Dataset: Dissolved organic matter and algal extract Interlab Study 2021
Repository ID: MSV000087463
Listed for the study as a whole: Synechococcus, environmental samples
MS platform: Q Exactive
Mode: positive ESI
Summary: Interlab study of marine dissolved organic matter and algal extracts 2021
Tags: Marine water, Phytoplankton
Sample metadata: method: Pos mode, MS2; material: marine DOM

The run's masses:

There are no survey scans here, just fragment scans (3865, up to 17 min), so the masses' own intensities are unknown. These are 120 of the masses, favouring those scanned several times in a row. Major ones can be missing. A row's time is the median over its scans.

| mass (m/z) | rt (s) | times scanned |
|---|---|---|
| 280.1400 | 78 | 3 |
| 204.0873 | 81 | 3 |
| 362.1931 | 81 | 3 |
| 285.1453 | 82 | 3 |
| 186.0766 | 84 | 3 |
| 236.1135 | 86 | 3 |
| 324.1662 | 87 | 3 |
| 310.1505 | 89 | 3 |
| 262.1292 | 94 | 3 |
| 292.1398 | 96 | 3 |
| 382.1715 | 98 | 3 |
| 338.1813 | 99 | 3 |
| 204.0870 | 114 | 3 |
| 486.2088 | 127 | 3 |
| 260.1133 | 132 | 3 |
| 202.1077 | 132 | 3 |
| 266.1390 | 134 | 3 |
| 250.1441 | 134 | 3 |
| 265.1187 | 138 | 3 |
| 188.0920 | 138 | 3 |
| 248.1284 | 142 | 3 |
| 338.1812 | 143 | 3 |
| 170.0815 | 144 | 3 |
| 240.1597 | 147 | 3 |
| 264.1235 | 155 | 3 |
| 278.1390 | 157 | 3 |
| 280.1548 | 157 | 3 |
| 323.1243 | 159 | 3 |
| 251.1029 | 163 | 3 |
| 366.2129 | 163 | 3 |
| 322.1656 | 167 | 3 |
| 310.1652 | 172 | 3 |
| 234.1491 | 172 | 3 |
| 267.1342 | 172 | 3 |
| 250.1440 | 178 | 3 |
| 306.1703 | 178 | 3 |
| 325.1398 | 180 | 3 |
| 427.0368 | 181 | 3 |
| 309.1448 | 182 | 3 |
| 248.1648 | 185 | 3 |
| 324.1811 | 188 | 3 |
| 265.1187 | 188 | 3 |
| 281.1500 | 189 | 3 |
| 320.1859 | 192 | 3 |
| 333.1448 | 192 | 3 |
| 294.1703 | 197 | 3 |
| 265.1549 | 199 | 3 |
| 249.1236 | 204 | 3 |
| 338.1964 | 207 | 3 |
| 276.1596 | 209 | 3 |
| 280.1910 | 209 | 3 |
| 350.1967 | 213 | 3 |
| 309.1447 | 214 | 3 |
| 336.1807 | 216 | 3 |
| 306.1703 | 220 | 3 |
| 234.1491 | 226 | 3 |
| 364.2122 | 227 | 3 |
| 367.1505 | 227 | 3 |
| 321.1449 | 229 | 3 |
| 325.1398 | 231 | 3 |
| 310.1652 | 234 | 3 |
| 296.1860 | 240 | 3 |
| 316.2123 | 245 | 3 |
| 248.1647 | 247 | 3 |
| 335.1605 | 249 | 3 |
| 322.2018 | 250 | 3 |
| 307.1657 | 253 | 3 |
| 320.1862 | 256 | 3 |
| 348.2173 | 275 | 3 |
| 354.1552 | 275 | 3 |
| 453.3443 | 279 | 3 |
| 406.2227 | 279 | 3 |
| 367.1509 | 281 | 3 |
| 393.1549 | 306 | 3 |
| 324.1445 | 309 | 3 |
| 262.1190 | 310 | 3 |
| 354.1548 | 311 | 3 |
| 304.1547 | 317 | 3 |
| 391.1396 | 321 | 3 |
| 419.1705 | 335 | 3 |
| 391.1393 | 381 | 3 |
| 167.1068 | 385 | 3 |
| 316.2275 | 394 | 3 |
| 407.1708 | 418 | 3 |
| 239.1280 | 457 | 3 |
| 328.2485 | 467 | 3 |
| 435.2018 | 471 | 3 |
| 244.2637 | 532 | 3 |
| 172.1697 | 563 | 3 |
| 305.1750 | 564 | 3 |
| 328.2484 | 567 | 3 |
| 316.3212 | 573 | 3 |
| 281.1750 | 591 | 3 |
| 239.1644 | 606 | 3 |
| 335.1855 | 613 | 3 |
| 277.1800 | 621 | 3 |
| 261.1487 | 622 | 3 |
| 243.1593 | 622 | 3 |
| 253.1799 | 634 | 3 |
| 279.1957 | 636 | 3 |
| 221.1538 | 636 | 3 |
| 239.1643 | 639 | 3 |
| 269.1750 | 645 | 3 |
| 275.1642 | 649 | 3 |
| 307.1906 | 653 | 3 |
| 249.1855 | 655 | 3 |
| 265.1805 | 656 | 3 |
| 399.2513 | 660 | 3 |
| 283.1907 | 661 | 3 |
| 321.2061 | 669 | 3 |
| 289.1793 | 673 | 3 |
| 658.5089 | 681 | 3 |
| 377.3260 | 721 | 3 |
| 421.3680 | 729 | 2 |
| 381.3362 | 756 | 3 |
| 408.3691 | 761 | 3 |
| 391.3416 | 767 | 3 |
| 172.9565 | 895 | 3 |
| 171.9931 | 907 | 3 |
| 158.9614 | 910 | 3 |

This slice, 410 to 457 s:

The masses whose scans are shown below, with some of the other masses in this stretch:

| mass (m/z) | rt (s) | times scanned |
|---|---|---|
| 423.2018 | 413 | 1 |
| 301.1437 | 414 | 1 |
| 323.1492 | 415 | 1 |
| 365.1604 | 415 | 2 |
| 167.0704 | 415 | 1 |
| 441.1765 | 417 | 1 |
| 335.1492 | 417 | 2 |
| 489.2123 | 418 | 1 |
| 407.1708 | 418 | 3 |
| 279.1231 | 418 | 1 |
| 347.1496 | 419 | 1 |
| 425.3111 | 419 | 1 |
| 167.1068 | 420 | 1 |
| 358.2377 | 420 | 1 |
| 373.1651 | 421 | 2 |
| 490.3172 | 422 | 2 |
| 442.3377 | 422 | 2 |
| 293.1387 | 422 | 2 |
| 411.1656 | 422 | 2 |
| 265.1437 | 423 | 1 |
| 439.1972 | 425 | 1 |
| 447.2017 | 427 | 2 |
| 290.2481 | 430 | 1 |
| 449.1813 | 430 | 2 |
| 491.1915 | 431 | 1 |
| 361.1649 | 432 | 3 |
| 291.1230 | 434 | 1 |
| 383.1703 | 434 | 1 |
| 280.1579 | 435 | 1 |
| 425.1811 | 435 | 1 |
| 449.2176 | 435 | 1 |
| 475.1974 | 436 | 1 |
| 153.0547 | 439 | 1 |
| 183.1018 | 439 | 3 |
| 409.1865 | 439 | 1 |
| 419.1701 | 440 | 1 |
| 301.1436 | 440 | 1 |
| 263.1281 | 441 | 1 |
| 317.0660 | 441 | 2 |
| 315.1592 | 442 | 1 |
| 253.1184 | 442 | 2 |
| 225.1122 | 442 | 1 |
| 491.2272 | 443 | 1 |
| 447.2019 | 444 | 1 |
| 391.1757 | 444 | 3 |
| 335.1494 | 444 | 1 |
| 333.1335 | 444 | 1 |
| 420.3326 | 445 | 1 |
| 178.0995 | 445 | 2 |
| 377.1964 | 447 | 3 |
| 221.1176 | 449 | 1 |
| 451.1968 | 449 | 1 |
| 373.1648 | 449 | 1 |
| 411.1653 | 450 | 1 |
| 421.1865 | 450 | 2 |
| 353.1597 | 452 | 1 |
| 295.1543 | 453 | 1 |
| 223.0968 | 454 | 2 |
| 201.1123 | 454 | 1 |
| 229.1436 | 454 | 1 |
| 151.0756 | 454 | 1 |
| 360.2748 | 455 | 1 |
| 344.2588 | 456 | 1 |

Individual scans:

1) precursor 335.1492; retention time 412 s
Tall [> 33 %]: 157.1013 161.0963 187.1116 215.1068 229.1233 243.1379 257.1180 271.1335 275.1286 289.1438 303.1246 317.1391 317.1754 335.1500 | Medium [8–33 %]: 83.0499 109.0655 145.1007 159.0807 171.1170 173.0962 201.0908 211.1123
Composition C18H23O6+; not identified further. Estimated probability 1.00.
Annotated peaks:
  m/z 83.0499 C5H7O+
  m/z 109.0655 C7H9O+
  m/z 157.1013 C12H13+
  m/z 159.0807 C11H11O+
  m/z 161.0963 C11H13O+
  m/z 171.1170 C13H15+
  m/z 173.0962 C12H13O+
  m/z 187.1116 C13H15O+
  m/z 201.0908 C13H13O2+
  m/z 211.1123 C15H15O+
  m/z 215.1068 C14H15O2+
  m/z 229.1233 C15H17O2+
  m/z 243.1379 C16H19O2+ (loss of C2H4O4)
  m/z 257.1180 C16H17O3+ (loss of C2H6O3)
  m/z 271.1335 C17H19O3+ (loss of CH2O2 + H2O)
  m/z 275.1286 C16H19O4+ (loss of C2H4O2)
  m/z 289.1438 C17H21O4+ (loss of CH2O2)
  m/z 303.1246 C17H19O5+ (loss of CH4O)
  m/z 317.1391 C18H21O5+ (loss of H2O)
  m/z 335.1500 precursor

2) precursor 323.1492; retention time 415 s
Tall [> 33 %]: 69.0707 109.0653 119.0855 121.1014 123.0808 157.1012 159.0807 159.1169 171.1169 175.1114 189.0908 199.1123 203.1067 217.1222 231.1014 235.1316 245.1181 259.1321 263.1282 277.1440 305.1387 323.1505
C17H23O6+; most likely C17H22O6 as [M+H]+. No structure assigned. Estimated probability 0.90.
Annotated peaks:
  m/z 69.0707 C5H9+
  m/z 109.0653 C7H9O+
  m/z 119.0855 C9H11+
  m/z 157.1012 C12H13+
  m/z 159.0807 C11H11O+
  m/z 159.1169 C12H15+
  m/z 171.1169 C13H15+
  m/z 175.1114 C12H15O+
  m/z 189.0908 C12H13O2+
  m/z 199.1123 C14H15O+
  m/z 203.1067 C13H15O2+
  m/z 217.1222 C14H17O2+
  m/z 231.1014 C14H15O3+ (loss of C3H8O3)
  m/z 245.1181 C15H17O3+ (loss of C2H6O3)
  m/z 263.1282 C15H19O4+ (loss of C2H4O2)
  m/z 277.1440 C16H21O4+ (loss of CH2O2)
  m/z 305.1387 C17H21O5+ (loss of H2O)
  m/z 323.1505 precursor

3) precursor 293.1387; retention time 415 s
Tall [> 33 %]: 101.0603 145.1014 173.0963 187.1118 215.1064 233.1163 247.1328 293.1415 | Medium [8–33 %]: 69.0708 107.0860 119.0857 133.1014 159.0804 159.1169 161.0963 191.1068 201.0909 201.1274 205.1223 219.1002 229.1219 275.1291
Composition C16H21O5+; not identified further. Estimated probability 1.00.
Annotated peaks:
  m/z 69.0708 C5H9+
  m/z 101.0603 C5H9O2+
  m/z 107.0860 C8H11+
  m/z 119.0857 C9H11+
  m/z 145.1014 C11H13+
  m/z 159.0804 C11H11O+
  m/z 159.1169 C12H15+
  m/z 161.0963 C11H13O+
  m/z 173.0963 C12H13O+
  m/z 187.1118 C13H15O+
  m/z 191.1068 C12H15O2+
  m/z 201.0909 C13H13O2+ (loss of C3H8O3)
  m/z 201.1274 C14H17O+ (loss of C2H4O4)
  m/z 205.1223 C13H17O2+ (loss of C3H4O3)
  m/z 215.1064 C14H15O2+ (loss of C2H6O3)
  m/z 229.1219 C15H17O2+ (loss of CH2O2 + H2O)
  m/z 247.1328 C15H19O3+ (loss of CH2O2)
  m/z 275.1291 C16H19O4+ (loss of H2O)
  m/z 293.1415 precursor

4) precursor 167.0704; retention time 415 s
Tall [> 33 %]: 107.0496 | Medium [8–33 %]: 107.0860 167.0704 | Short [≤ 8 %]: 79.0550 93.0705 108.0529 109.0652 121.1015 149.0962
Composition C9H11O3+; not identified further. Estimated probability 1.00.
Annotated peaks:
  m/z 79.0550 C6H7+ (loss of C3H4O3)
  m/z 93.0705 C7H9+ (loss of C2H2O3)
  m/z 107.0496 C7H7O+ (loss of C2H4O2)
  m/z 109.0652 C7H9O+ (loss of C2H2O2)
  m/z 167.0704 precursor

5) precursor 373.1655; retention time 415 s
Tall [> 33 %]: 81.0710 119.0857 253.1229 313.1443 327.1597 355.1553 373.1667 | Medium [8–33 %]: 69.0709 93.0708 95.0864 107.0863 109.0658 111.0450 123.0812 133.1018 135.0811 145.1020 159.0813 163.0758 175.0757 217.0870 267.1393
Composition C21H25O6+; not identified further. Estimated probability 1.00.
Annotated peaks:
  m/z 69.0709 C5H9+
  m/z 81.0710 C6H9+
  m/z 93.0708 C7H9+
  m/z 95.0864 C7H11+
  m/z 107.0863 C8H11+
  m/z 109.0658 C7H9O+
  m/z 111.0450 C6H7O2+
  m/z 119.0857 C9H11+
  m/z 135.0811 C9H11O+
  m/z 145.1020 C11H13+
  m/z 159.0813 C11H11O+
  m/z 163.0758 C10H11O2+
  m/z 175.0757 C11H11O2+
  m/z 217.0870 C13H13O3+
  m/z 253.1229 C17H17O2+
  m/z 267.1393 C18H19O2+
  m/z 313.1443 C19H21O4+ (loss of C2H4O2)
  m/z 327.1597 C20H23O4+ (loss of CH2O2)
  m/z 355.1553 C21H23O5+ (loss of H2O)
  m/z 373.1667 precursor

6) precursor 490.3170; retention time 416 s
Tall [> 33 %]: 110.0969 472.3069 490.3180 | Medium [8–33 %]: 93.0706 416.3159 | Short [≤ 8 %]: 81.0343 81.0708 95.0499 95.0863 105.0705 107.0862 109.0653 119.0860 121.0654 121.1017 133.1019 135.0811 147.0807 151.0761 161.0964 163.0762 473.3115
Composition C28H44NO6+; not identified further. Estimated probability 1.00.
Annotated peaks:
  m/z 81.0343 C5H5O+
  m/z 81.0708 C6H9+
  m/z 93.0706 C7H9+
  m/z 95.0499 C6H7O+
  m/z 95.0863 C7H11+
  m/z 105.0705 C8H9+
  m/z 107.0862 C8H11+
  m/z 109.0653 C7H9O+
  m/z 110.0969 C7H12N+
  m/z 119.0860 C9H11+
  m/z 121.0654 C8H9O+
  m/z 135.0811 C9H11O+
  m/z 147.0807 C10H11O+
  m/z 151.0761 C9H11O2+
  m/z 161.0964 C11H13O+
  m/z 163.0762 C10H11O2+
  m/z 416.3159 C26H42NO3+ (loss of C2H2O3)
  m/z 472.3069 C28H42NO5+ (loss of H2O)
  m/z 490.3180 precursor

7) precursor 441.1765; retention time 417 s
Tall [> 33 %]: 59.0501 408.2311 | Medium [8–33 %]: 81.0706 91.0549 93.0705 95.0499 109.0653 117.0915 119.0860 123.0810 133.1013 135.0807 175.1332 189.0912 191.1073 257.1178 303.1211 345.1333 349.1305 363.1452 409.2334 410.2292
C21H29O10+; most likely C21H28O10 as [M+H]+. No structure assigned. Estimated probability 0.96.
Annotated peaks:
  m/z 59.0501 C3H7O+
  m/z 81.0706 C6H9+
  m/z 91.0549 C7H7+
  m/z 93.0705 C7H9+
  m/z 95.0499 C6H7O+
  m/z 109.0653 C7H9O+
  m/z 117.0915 C6H13O2+
  m/z 119.0860 C9H11+
  m/z 135.0807 C9H11O+
  m/z 175.1332 C9H19O3+
  m/z 189.0912 C12H13O2+
  m/z 191.1073 C12H15O2+
  m/z 257.1178 C16H17O3+
  m/z 345.1333 C19H21O6+
  m/z 349.1305 C18H21O7+ (loss of C3H8O3)
  m/z 363.1452 C19H23O7+ (loss of C2H6O3)

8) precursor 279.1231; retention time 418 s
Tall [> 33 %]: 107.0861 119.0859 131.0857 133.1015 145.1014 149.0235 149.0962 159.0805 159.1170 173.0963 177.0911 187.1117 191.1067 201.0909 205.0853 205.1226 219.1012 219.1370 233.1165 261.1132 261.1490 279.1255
Composition C15H19O5+; not identified further. Estimated probability 1.00.
Annotated peaks:
  m/z 107.0861 C8H11+
  m/z 119.0859 C9H11+
  m/z 131.0857 C10H11+
  m/z 145.1014 C11H13+
  m/z 149.0235 C8H5O3+
  m/z 149.0962 C10H13O+
  m/z 159.0805 C11H11O+
  m/z 159.1170 C12H15+
  m/z 173.0963 C12H13O+
  m/z 177.0911 C11H13O2+
  m/z 187.1117 C13H15O+ (loss of C2H4O4)
  m/z 191.1067 C12H15O2+ (loss of C3H4O3)
  m/z 201.0909 C13H13O2+ (loss of C2H6O3)
  m/z 205.1226 C13H17O2+ (loss of C2H2O3)
  m/z 219.1012 C13H15O3+ (loss of C2H4O2)
  m/z 261.1132 C15H17O4+ (loss of H2O)
  m/z 279.1255 precursor

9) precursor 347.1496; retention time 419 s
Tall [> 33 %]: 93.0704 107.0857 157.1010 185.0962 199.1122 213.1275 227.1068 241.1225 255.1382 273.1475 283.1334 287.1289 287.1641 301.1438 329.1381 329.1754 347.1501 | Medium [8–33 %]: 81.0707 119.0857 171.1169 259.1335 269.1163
Composition C19H23O6+; not identified further. Estimated probability 1.00.
Annotated peaks:
  m/z 81.0707 C6H9+
  m/z 93.0704 C7H9+
  m/z 107.0857 C8H11+
  m/z 119.0857 C9H11+
  m/z 157.1010 C12H13+
  m/z 171.1169 C13H15+
  m/z 185.0962 C13H13O+
  m/z 199.1122 C14H15O+
  m/z 213.1275 C15H17O+
  m/z 227.1068 C15H15O2+
  m/z 241.1225 C16H17O2+
  m/z 255.1382 C17H19O2+ (loss of C2H4O4)
  m/z 259.1335 C16H19O3+ (loss of C3H4O3)
  m/z 283.1334 C18H19O3+ (loss of CH2O2 + H2O)
  m/z 287.1289 C17H19O4+ (loss of C2H4O2)
  m/z 301.1438 C18H21O4+ (loss of CH2O2)
  m/z 329.1381 C19H21O5+ (loss of H2O)
  m/z 347.1501 precursor

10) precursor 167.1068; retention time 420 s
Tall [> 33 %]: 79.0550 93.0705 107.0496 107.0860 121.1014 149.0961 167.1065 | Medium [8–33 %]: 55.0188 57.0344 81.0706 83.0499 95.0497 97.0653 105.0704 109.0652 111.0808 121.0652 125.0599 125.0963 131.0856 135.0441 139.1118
C10H15O2+; most likely C10H14O2 as [M+H]+. No structure assigned. Estimated probability 0.77.
Annotated peaks:
  m/z 55.0188 C3H3O+
  m/z 57.0344 C3H5O+
  m/z 79.0550 C6H7+ (loss of C4H8O2)
  m/z 81.0706 C6H9+ (loss of C4H6O2)
  m/z 83.0499 C5H7O+ (loss of C5H8O)
  m/z 93.0705 C7H9+ (loss of C3H6O2)
  m/z 95.0497 C6H7O+ (loss of C4H8O)
  m/z 97.0653 C6H9O+ (loss of C4H6O)
  m/z 105.0704 C8H9+ (loss of C2H6O2)
  m/z 107.0496 C7H7O+ (loss of C3H8O)
  m/z 107.0860 C8H11+ (loss of C2H4O2)
  m/z 109.0652 C7H9O+ (loss of C3H6O)
  m/z 111.0808 C7H11O+ (loss of C3H4O)
  m/z 121.0652 C8H9O+ (loss of C2H6O)
  m/z 125.0599 C7H9O2+ (loss of C3H6)
  m/z 125.0963 C8H13O+ (loss of C2H2O)
  m/z 131.0856 C10H11+ (loss of 2 H2O)
  m/z 139.1118 C9H15O+ (loss of CO)
  m/z 149.0961 C10H13O+ (loss of H2O)
  m/z 167.1065 precursor

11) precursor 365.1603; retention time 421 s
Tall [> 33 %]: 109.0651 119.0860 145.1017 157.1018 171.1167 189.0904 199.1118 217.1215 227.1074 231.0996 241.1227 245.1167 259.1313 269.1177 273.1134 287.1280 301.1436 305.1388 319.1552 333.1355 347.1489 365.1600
C19H25O7+; most likely C19H24O7 as [M+H]+. No structure assigned. Estimated probability 0.93.
Annotated peaks:
  m/z 109.0651 C7H9O+
  m/z 119.0860 C9H11+
  m/z 145.1017 C11H13+
  m/z 157.1018 C12H13+
  m/z 171.1167 C13H15+
  m/z 199.1118 C14H15O+
  m/z 227.1074 C15H15O2+
  m/z 241.1227 C16H17O2+
  m/z 245.1167 C15H17O3+
  m/z 269.1177 C17H17O3+
  m/z 273.1134 C16H17O4+ (loss of C3H8O3)
  m/z 287.1280 C17H19O4+ (loss of C2H6O3)
  m/z 301.1436 C18H21O4+ (loss of CH2O2 + H2O)
  m/z 305.1388 C17H21O5+ (loss of C2H4O2)
  m/z 319.1552 C18H23O5+ (loss of CH2O2)
  m/z 333.1355 C18H21O6+ (loss of CH4O)
  m/z 347.1489 C19H23O6+ (loss of H2O)
  m/z 365.1600 precursor

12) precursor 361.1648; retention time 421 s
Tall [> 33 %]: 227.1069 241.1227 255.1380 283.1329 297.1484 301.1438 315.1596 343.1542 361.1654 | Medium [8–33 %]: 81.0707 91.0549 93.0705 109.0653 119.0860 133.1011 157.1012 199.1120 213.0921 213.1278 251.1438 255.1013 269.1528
Composition C20H25O6+; not identified further. Estimated probability 1.00.
Annotated peaks:
  m/z 81.0707 C6H9+
  m/z 91.0549 C7H7+
  m/z 93.0705 C7H9+
  m/z 109.0653 C7H9O+
  m/z 119.0860 C9H11+
  m/z 157.1012 C12H13+
  m/z 199.1120 C14H15O+
  m/z 213.0921 C14H13O2+
  m/z 213.1278 C15H17O+
  m/z 227.1069 C15H15O2+
  m/z 241.1227 C16H17O2+
  m/z 251.1438 C18H19O+
  m/z 255.1013 C16H15O3+
  m/z 255.1380 C17H19O2+
  m/z 283.1329 C18H19O3+ (loss of C2H6O3)
  m/z 297.1484 C19H21O3+ (loss of CH2O2 + H2O)
  m/z 301.1438 C18H21O4+ (loss of C2H4O2)
  m/z 315.1596 C19H23O4+ (loss of CH2O2)
  m/z 343.1542 C20H23O5+ (loss of H2O)
  m/z 361.1654 precursor

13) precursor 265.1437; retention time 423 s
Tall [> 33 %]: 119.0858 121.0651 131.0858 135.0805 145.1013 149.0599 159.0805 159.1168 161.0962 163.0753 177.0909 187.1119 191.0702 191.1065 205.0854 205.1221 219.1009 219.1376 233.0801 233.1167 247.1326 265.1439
Composition C15H21O4+; not identified further. A better scan would help confirm this. Estimated probability 0.98.
Annotated peaks:
  m/z 119.0858 C9H11+
  m/z 121.0651 C8H9O+
  m/z 131.0858 C10H11+
  m/z 135.0805 C9H11O+
  m/z 145.1013 C11H13+
  m/z 149.0599 C9H9O2+
  m/z 159.0805 C11H11O+
  m/z 159.1168 C12H15+
  m/z 161.0962 C11H13O+
  m/z 163.0753 C10H11O2+
  m/z 177.0909 C11H13O2+ (loss of C4H8O2)
  m/z 187.1119 C13H15O+ (loss of C2H6O3)
  m/z 191.0702 C11H11O3+ (loss of C4H10O)
  m/z 191.1065 C12H15O2+ (loss of C3H6O2)
  m/z 205.1221 C13H17O2+ (loss of C2H4O2)
  m/z 219.1376 C14H19O2+ (loss of CH2O2)
  m/z 247.1326 C15H19O3+ (loss of H2O)
  m/z 265.1439 precursor

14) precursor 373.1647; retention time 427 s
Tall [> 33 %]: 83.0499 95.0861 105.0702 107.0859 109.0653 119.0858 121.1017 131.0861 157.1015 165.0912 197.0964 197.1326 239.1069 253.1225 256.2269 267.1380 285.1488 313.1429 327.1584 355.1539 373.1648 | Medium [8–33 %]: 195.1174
Composition C21H25O6+; not identified further. Estimated probability 1.00.
Annotated peaks:
  m/z 83.0499 C5H7O+
  m/z 95.0861 C7H11+
  m/z 105.0702 C8H9+
  m/z 107.0859 C8H11+
  m/z 109.0653 C7H9O+
  m/z 119.0858 C9H11+
  m/z 131.0861 C10H11+
  m/z 157.1015 C12H13+
  m/z 165.0912 C10H13O2+
  m/z 195.1174 C15H15+
  m/z 197.0964 C14H13O+
  m/z 197.1326 C15H17+
  m/z 239.1069 C16H15O2+
  m/z 253.1225 C17H17O2+
  m/z 267.1380 C18H19O2+
  m/z 285.1488 C18H21O3+ (loss of C3H4O3)
  m/z 313.1429 C19H21O4+ (loss of C2H4O2)
  m/z 355.1539 C21H23O5+ (loss of H2O)
  m/z 373.1648 precursor

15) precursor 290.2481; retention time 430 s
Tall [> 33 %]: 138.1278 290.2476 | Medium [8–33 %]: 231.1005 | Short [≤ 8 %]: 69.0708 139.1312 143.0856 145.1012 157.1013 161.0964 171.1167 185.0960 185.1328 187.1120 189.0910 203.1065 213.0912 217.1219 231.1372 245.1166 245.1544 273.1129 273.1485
Fragments with one fitting formula: 145.1012 C11H13+, 138.1278 C9H16N+, 69.0708 C5H9+. Formula candidates: C19H32NO+, score 0.46. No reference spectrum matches.

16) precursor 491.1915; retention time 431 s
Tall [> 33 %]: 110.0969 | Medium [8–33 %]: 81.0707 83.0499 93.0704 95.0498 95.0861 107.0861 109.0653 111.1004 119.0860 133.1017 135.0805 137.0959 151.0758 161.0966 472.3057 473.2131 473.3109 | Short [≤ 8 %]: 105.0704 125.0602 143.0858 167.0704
Fragments with one fitting formula: 143.0858 C11H11+, 119.0860 C9H11+, 110.0969 C7H12N+, 107.0861 C8H11+, 105.0704 C8H9+, 95.0861 C7H11+, 95.0498 C6H7O+, 93.0704 C7H9+, 83.0499 C5H7O+, 81.0707 C6H9+. Formula: undetermined. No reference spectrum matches.

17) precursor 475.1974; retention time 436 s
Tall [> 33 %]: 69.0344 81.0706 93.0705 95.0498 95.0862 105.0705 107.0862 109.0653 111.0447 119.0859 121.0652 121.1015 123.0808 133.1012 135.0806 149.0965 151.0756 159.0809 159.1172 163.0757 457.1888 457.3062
C25H31O9+; most likely C25H30O9 as [M+H]+. No structure assigned. Estimated probability 0.85.
Annotated peaks:
  m/z 69.0344 C4H5O+
  m/z 81.0706 C6H9+
  m/z 93.0705 C7H9+
  m/z 95.0498 C6H7O+
  m/z 95.0862 C7H11+
  m/z 105.0705 C8H9+
  m/z 107.0862 C8H11+
  m/z 109.0653 C7H9O+
  m/z 111.0447 C6H7O2+
  m/z 119.0859 C9H11+
  m/z 121.0652 C8H9O+
  m/z 135.0806 C9H11O+
  m/z 149.0965 C10H13O+
  m/z 151.0756 C9H11O2+
  m/z 159.0809 C11H11O+
  m/z 159.1172 C12H15+
  m/z 163.0757 C10H11O2+
  m/z 457.1888 C25H29O8+ (loss of H2O)

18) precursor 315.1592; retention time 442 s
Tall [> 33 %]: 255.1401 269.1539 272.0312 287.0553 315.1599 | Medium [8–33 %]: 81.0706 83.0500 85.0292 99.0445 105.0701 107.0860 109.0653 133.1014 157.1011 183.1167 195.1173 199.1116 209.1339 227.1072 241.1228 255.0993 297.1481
Composition C19H23O4+; not identified further. Estimated probability 1.00.
Annotated peaks:
  m/z 81.0706 C6H9+
  m/z 83.0500 C5H7O+
  m/z 85.0292 C4H5O2+
  m/z 99.0445 C5H7O2+
  m/z 105.0701 C8H9+
  m/z 107.0860 C8H11+
  m/z 109.0653 C7H9O+
  m/z 157.1011 C12H13+
  m/z 183.1167 C14H15+
  m/z 195.1173 C15H15+
  m/z 199.1116 C14H15O+
  m/z 209.1339 C16H17+
  m/z 227.1072 C15H15O2+ (loss of C4H8O2)
  m/z 241.1228 C16H17O2+ (loss of C3H6O2)
  m/z 255.1401 C17H19O2+ (loss of C2H4O2)
  m/z 269.1539 C18H21O2+ (loss of CH2O2)
  m/z 297.1481 C19H21O3+ (loss of H2O)
  m/z 315.1599 precursor

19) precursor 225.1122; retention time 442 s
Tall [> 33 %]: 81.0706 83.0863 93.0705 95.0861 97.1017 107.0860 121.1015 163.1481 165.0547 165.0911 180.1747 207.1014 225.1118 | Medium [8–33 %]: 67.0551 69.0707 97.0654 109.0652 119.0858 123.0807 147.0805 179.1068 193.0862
C12H17O4+; most likely C12H16O4 as [M+H]+. No structure assigned. Estimated probability 0.96.
Annotated peaks:
  m/z 67.0551 C5H7+
  m/z 69.0707 C5H9+
  m/z 81.0706 C6H9+
  m/z 83.0863 C6H11+
  m/z 93.0705 C7H9+
  m/z 95.0861 C7H11+
  m/z 97.0654 C6H9O+
  m/z 97.1017 C7H13+
  m/z 107.0860 C8H11+
  m/z 109.0652 C7H9O+
  m/z 119.0858 C9H11+
  m/z 147.0805 C10H11O+ (loss of C2H6O3)
  m/z 165.0547 C9H9O3+ (loss of C3H8O)
  m/z 165.0911 C10H13O2+ (loss of C2H4O2)
  m/z 179.1068 C11H15O2+ (loss of CH2O2)
  m/z 193.0862 C11H13O3+ (loss of CH4O)
  m/z 207.1014 C12H15O3+ (loss of H2O)
  m/z 225.1118 precursor

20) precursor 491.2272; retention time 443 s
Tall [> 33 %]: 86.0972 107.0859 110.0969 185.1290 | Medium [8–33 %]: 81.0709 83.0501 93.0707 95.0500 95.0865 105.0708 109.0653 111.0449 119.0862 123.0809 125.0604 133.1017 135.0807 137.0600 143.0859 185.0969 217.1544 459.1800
Fragments with one fitting formula: 143.0859 C11H11+, 125.0604 C7H9O2+, 119.0862 C9H11+, 111.0449 C6H7O2+, 110.0969 C7H12N+, 107.0859 C8H11+, 105.0708 C8H9+, 95.0865 C7H11+, 95.0500 C6H7O+, 93.0707 C7H9+, 86.0972 C5H12N+, 83.0501 C5H7O+, 81.0709 C6H9+. Possible markers: 86.0972 (leucine or isoleucine immonium). Formula: undetermined. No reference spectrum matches.

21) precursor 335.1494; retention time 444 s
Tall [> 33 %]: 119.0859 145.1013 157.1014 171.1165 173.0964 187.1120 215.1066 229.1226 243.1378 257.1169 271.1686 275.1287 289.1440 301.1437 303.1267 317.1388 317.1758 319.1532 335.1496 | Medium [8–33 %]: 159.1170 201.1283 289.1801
Composition C18H23O6+; not identified further. Estimated probability 1.00.
Annotated peaks:
  m/z 119.0859 C9H11+
  m/z 145.1013 C11H13+
  m/z 157.1014 C12H13+
  m/z 159.1170 C12H15+
  m/z 171.1165 C13H15+
  m/z 173.0964 C12H13O+
  m/z 187.1120 C13H15O+
  m/z 201.1283 C14H17O+
  m/z 215.1066 C14H15O2+
  m/z 229.1226 C15H17O2+
  m/z 243.1378 C16H19O2+ (loss of C2H4O4)
  m/z 257.1169 C16H17O3+ (loss of C2H6O3)
  m/z 275.1287 C16H19O4+ (loss of C2H4O2)
  m/z 289.1440 C17H21O4+ (loss of CH2O2)
  m/z 317.1388 C18H21O5+ (loss of H2O)
  m/z 335.1496 precursor

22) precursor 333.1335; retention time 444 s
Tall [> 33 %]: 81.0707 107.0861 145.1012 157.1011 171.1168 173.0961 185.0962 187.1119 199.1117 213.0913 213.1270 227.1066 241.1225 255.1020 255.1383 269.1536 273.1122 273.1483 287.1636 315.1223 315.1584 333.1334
Composition C18H21O6+; not identified further. Possibly formed in the source. Estimated probability 0.92.
Annotated peaks:
  m/z 81.0707 C6H9+
  m/z 107.0861 C8H11+
  m/z 145.1012 C11H13+
  m/z 157.1011 C12H13+
  m/z 171.1168 C13H15+
  m/z 173.0961 C12H13O+
  m/z 185.0962 C13H13O+
  m/z 187.1119 C13H15O+
  m/z 199.1117 C14H15O+
  m/z 213.0913 C14H13O2+
  m/z 213.1270 C15H17O+
  m/z 227.1066 C15H15O2+
  m/z 241.1225 C16H17O2+ (loss of C2H4O4)
  m/z 255.1020 C16H15O3+ (loss of C2H6O3)
  m/z 255.1383 C17H19O2+ (loss of CH2O4)
  m/z 273.1122 C16H17O4+ (loss of C2H4O2)
  m/z 315.1223 C18H19O5+ (loss of H2O)
  m/z 333.1334 precursor

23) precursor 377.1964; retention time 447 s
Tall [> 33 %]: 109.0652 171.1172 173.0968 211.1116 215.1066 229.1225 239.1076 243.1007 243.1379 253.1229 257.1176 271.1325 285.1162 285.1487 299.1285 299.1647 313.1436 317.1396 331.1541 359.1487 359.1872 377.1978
C21H29O6+; most likely C21H28O6 as [M+H]+. No structure assigned. Estimated probability 0.84.
Annotated peaks:
  m/z 109.0652 C7H9O+
  m/z 171.1172 C13H15+
  m/z 173.0968 C12H13O+
  m/z 211.1116 C15H15O+
  m/z 215.1066 C14H15O2+
  m/z 229.1225 C15H17O2+
  m/z 243.1379 C16H19O2+
  m/z 257.1176 C16H17O3+
  m/z 271.1325 C17H19O3+
  m/z 285.1487 C18H21O3+ (loss of C3H8O3)
  m/z 299.1285 C18H19O4+
  m/z 299.1647 C19H23O3+ (loss of C2H6O3)
  m/z 313.1436 C19H21O4+
  m/z 317.1396 C18H21O5+ (loss of C3H8O)
  m/z 331.1541 C19H23O5+ (loss of C2H6O)
  m/z 359.1872 C21H27O5+ (loss of H2O)
  m/z 377.1978 precursor

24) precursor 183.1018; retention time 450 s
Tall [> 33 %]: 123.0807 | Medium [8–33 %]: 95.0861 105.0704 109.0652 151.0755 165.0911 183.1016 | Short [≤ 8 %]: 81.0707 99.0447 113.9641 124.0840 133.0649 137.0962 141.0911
Composition C10H15O3+; not identified further. Estimated probability 0.98.
Annotated peaks:
  m/z 81.0707 C6H9+
  m/z 95.0861 C7H11+ (loss of C3H4O3)
  m/z 99.0447 C5H7O2+ (loss of C5H8O)
  m/z 105.0704 C8H9+ (loss of C2H6O3)
  m/z 109.0652 C7H9O+ (loss of C3H6O2)
  m/z 133.0649 C9H9O+
  m/z 137.0962 C9H13O+ (loss of CH2O2)
  m/z 141.0911 C8H13O2+ (loss of C2H2O)
  m/z 151.0755 C9H11O2+ (loss of CH4O)
  m/z 165.0911 C10H13O2+ (loss of H2O)
  m/z 183.1016 precursor

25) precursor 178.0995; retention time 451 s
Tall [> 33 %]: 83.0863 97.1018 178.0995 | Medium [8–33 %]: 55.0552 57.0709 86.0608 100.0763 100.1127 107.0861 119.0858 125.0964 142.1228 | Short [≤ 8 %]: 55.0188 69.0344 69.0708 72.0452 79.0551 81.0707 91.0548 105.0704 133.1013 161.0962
C8H17ClNO+; most likely C8H16ClNO as [M+H]+. No structure assigned. Estimated probability 0.88.
Annotated peaks:
  m/z 55.0188 C3H3O+
  m/z 55.0552 C4H7+
  m/z 57.0709 C4H9+
  m/z 69.0344 C4H5O+
  m/z 69.0708 C5H9+
  m/z 72.0452 C3H6NO+
  m/z 79.0551 C6H7+
  m/z 81.0707 C6H9+
  m/z 83.0863 C6H11+ (loss of C2H6ClNO)
  m/z 86.0608 C4H8NO+ (loss of C4H9Cl)
  m/z 97.1018 C7H13+ (loss of CH4ClNO)
  m/z 100.0763 C5H10NO+ (loss of C3H7Cl)
  m/z 100.1127 C6H14N+ (loss of C2H3ClO)
  m/z 142.1228 C8H16NO+ (loss of HCl)
  m/z 178.0995 precursor
Structure candidates for C8H16ClNO [M+H]+, most likely first:
  8-chlorooctanamide, NC(=O)CCCCCCCCl 0.34
  3-chlorooctanamide, CCCCCC(Cl)CC(N)=O 0.06
  other 0.60

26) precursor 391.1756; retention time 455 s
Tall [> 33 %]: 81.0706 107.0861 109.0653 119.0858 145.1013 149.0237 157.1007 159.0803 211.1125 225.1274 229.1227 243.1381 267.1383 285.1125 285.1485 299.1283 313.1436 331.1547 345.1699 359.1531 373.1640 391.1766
C21H27O7+; most likely C21H26O7 as [M+H]+. No structure assigned. Estimated probability 0.91.
Annotated peaks:
  m/z 81.0706 C6H9+
  m/z 107.0861 C8H11+
  m/z 109.0653 C7H9O+
  m/z 119.0858 C9H11+
  m/z 145.1013 C11H13+
  m/z 149.0237 C8H5O3+
  m/z 159.0803 C11H11O+
  m/z 211.1125 C15H15O+
  m/z 225.1274 C16H17O+
  m/z 229.1227 C15H17O2+
  m/z 243.1381 C16H19O2+
  m/z 267.1383 C18H19O2+
  m/z 285.1125 C17H17O4+
  m/z 285.1485 C18H21O3+
  m/z 299.1283 C18H19O4+ (loss of C3H8O3)
  m/z 313.1436 C19H21O4+ (loss of C2H6O3)
  m/z 331.1547 C19H23O5+ (loss of C2H4O2)
  m/z 345.1699 C20H25O5+ (loss of CH2O2)
  m/z 373.1640 C21H25O6+ (loss of H2O)
  m/z 391.1766 precursor

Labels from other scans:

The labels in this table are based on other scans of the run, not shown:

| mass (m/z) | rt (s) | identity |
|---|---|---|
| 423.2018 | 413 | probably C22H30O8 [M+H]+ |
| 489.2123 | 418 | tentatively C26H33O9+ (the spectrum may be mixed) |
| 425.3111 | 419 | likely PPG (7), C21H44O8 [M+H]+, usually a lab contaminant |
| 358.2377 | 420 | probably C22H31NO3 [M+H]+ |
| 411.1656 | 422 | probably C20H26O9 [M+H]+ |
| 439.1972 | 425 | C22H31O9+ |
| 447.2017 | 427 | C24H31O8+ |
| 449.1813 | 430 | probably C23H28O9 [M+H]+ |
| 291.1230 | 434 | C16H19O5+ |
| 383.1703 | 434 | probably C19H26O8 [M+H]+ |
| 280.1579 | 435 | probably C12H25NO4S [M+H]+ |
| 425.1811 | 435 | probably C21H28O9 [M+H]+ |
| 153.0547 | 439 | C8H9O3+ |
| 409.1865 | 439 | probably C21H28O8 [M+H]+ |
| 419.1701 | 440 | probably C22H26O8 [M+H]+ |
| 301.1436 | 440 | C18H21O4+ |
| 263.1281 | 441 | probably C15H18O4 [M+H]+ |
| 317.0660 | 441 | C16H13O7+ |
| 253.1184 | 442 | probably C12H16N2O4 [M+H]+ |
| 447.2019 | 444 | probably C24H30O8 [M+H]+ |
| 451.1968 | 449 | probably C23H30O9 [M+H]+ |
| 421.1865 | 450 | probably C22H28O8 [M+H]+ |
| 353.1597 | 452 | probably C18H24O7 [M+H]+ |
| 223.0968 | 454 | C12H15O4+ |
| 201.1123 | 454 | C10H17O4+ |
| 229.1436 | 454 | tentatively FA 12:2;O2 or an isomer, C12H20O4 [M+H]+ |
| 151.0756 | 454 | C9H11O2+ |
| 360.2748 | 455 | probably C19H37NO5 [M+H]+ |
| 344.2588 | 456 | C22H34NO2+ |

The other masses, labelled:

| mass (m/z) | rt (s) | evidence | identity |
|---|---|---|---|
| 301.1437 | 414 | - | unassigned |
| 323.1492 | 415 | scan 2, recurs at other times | probably C17H22O6 [M+H]+ (perhaps background, or a peak's tail) |
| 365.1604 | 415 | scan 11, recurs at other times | probably C19H24O7 [M+H]+ (perhaps background, or a peak's tail) |
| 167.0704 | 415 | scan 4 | C9H11O3+ |
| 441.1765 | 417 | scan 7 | probably C21H28O10 [M+H]+ |
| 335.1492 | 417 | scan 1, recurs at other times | C18H23O6+ (perhaps background, or a peak's tail) |
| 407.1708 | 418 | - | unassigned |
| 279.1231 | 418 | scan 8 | C15H19O5+ |
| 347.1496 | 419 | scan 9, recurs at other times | C19H23O6+ (perhaps background, or a peak's tail) |
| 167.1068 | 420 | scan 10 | probably C10H14O2 [M+H]+ |
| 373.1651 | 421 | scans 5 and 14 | C21H25O6+ |
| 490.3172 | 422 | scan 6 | C28H44NO6+ |
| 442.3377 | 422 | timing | probably [M+NH4]+ of the molecule that gives 425.3111 (likely PPG (7)), usually a lab contaminant |
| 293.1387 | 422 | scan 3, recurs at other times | C16H21O5+ (perhaps background, or a peak's tail) |
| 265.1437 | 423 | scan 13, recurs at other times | probably C15H21O4+ (perhaps background, or a peak's tail) |
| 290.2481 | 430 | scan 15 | unassigned |
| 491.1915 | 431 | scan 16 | unassigned |
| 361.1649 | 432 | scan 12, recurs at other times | C20H25O6+ (perhaps background, or a peak's tail) |
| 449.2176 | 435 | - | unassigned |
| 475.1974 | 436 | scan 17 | probably C25H30O9 [M+H]+ |
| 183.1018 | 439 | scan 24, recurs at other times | C10H15O3+ (perhaps background, or a peak's tail) |
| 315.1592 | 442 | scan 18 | C19H23O4+ |
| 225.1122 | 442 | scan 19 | probably C12H16O4 [M+H]+ |
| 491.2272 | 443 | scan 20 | unassigned |
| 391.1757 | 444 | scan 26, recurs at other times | probably C21H26O7 [M+H]+ (perhaps background, or a peak's tail) |
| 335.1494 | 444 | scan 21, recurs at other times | C18H23O6+ (perhaps background, or a peak's tail) |
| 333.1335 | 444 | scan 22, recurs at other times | probably C18H21O6+ (perhaps background, or a peak's tail) |
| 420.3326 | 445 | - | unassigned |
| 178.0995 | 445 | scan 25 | probably C8H16ClNO [M+H]+ |
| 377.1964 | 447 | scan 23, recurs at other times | probably C21H28O6 [M+H]+ (perhaps background, or a peak's tail) |
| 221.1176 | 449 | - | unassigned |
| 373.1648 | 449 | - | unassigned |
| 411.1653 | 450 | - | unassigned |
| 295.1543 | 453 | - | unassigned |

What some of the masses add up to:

- At 419 s, 2 masses probably come from one molecule, likely PPG (7) (C21H44O8), usually a lab contaminant: 425.3111 [M+H]+ and 442.3377 [M+NH4]+.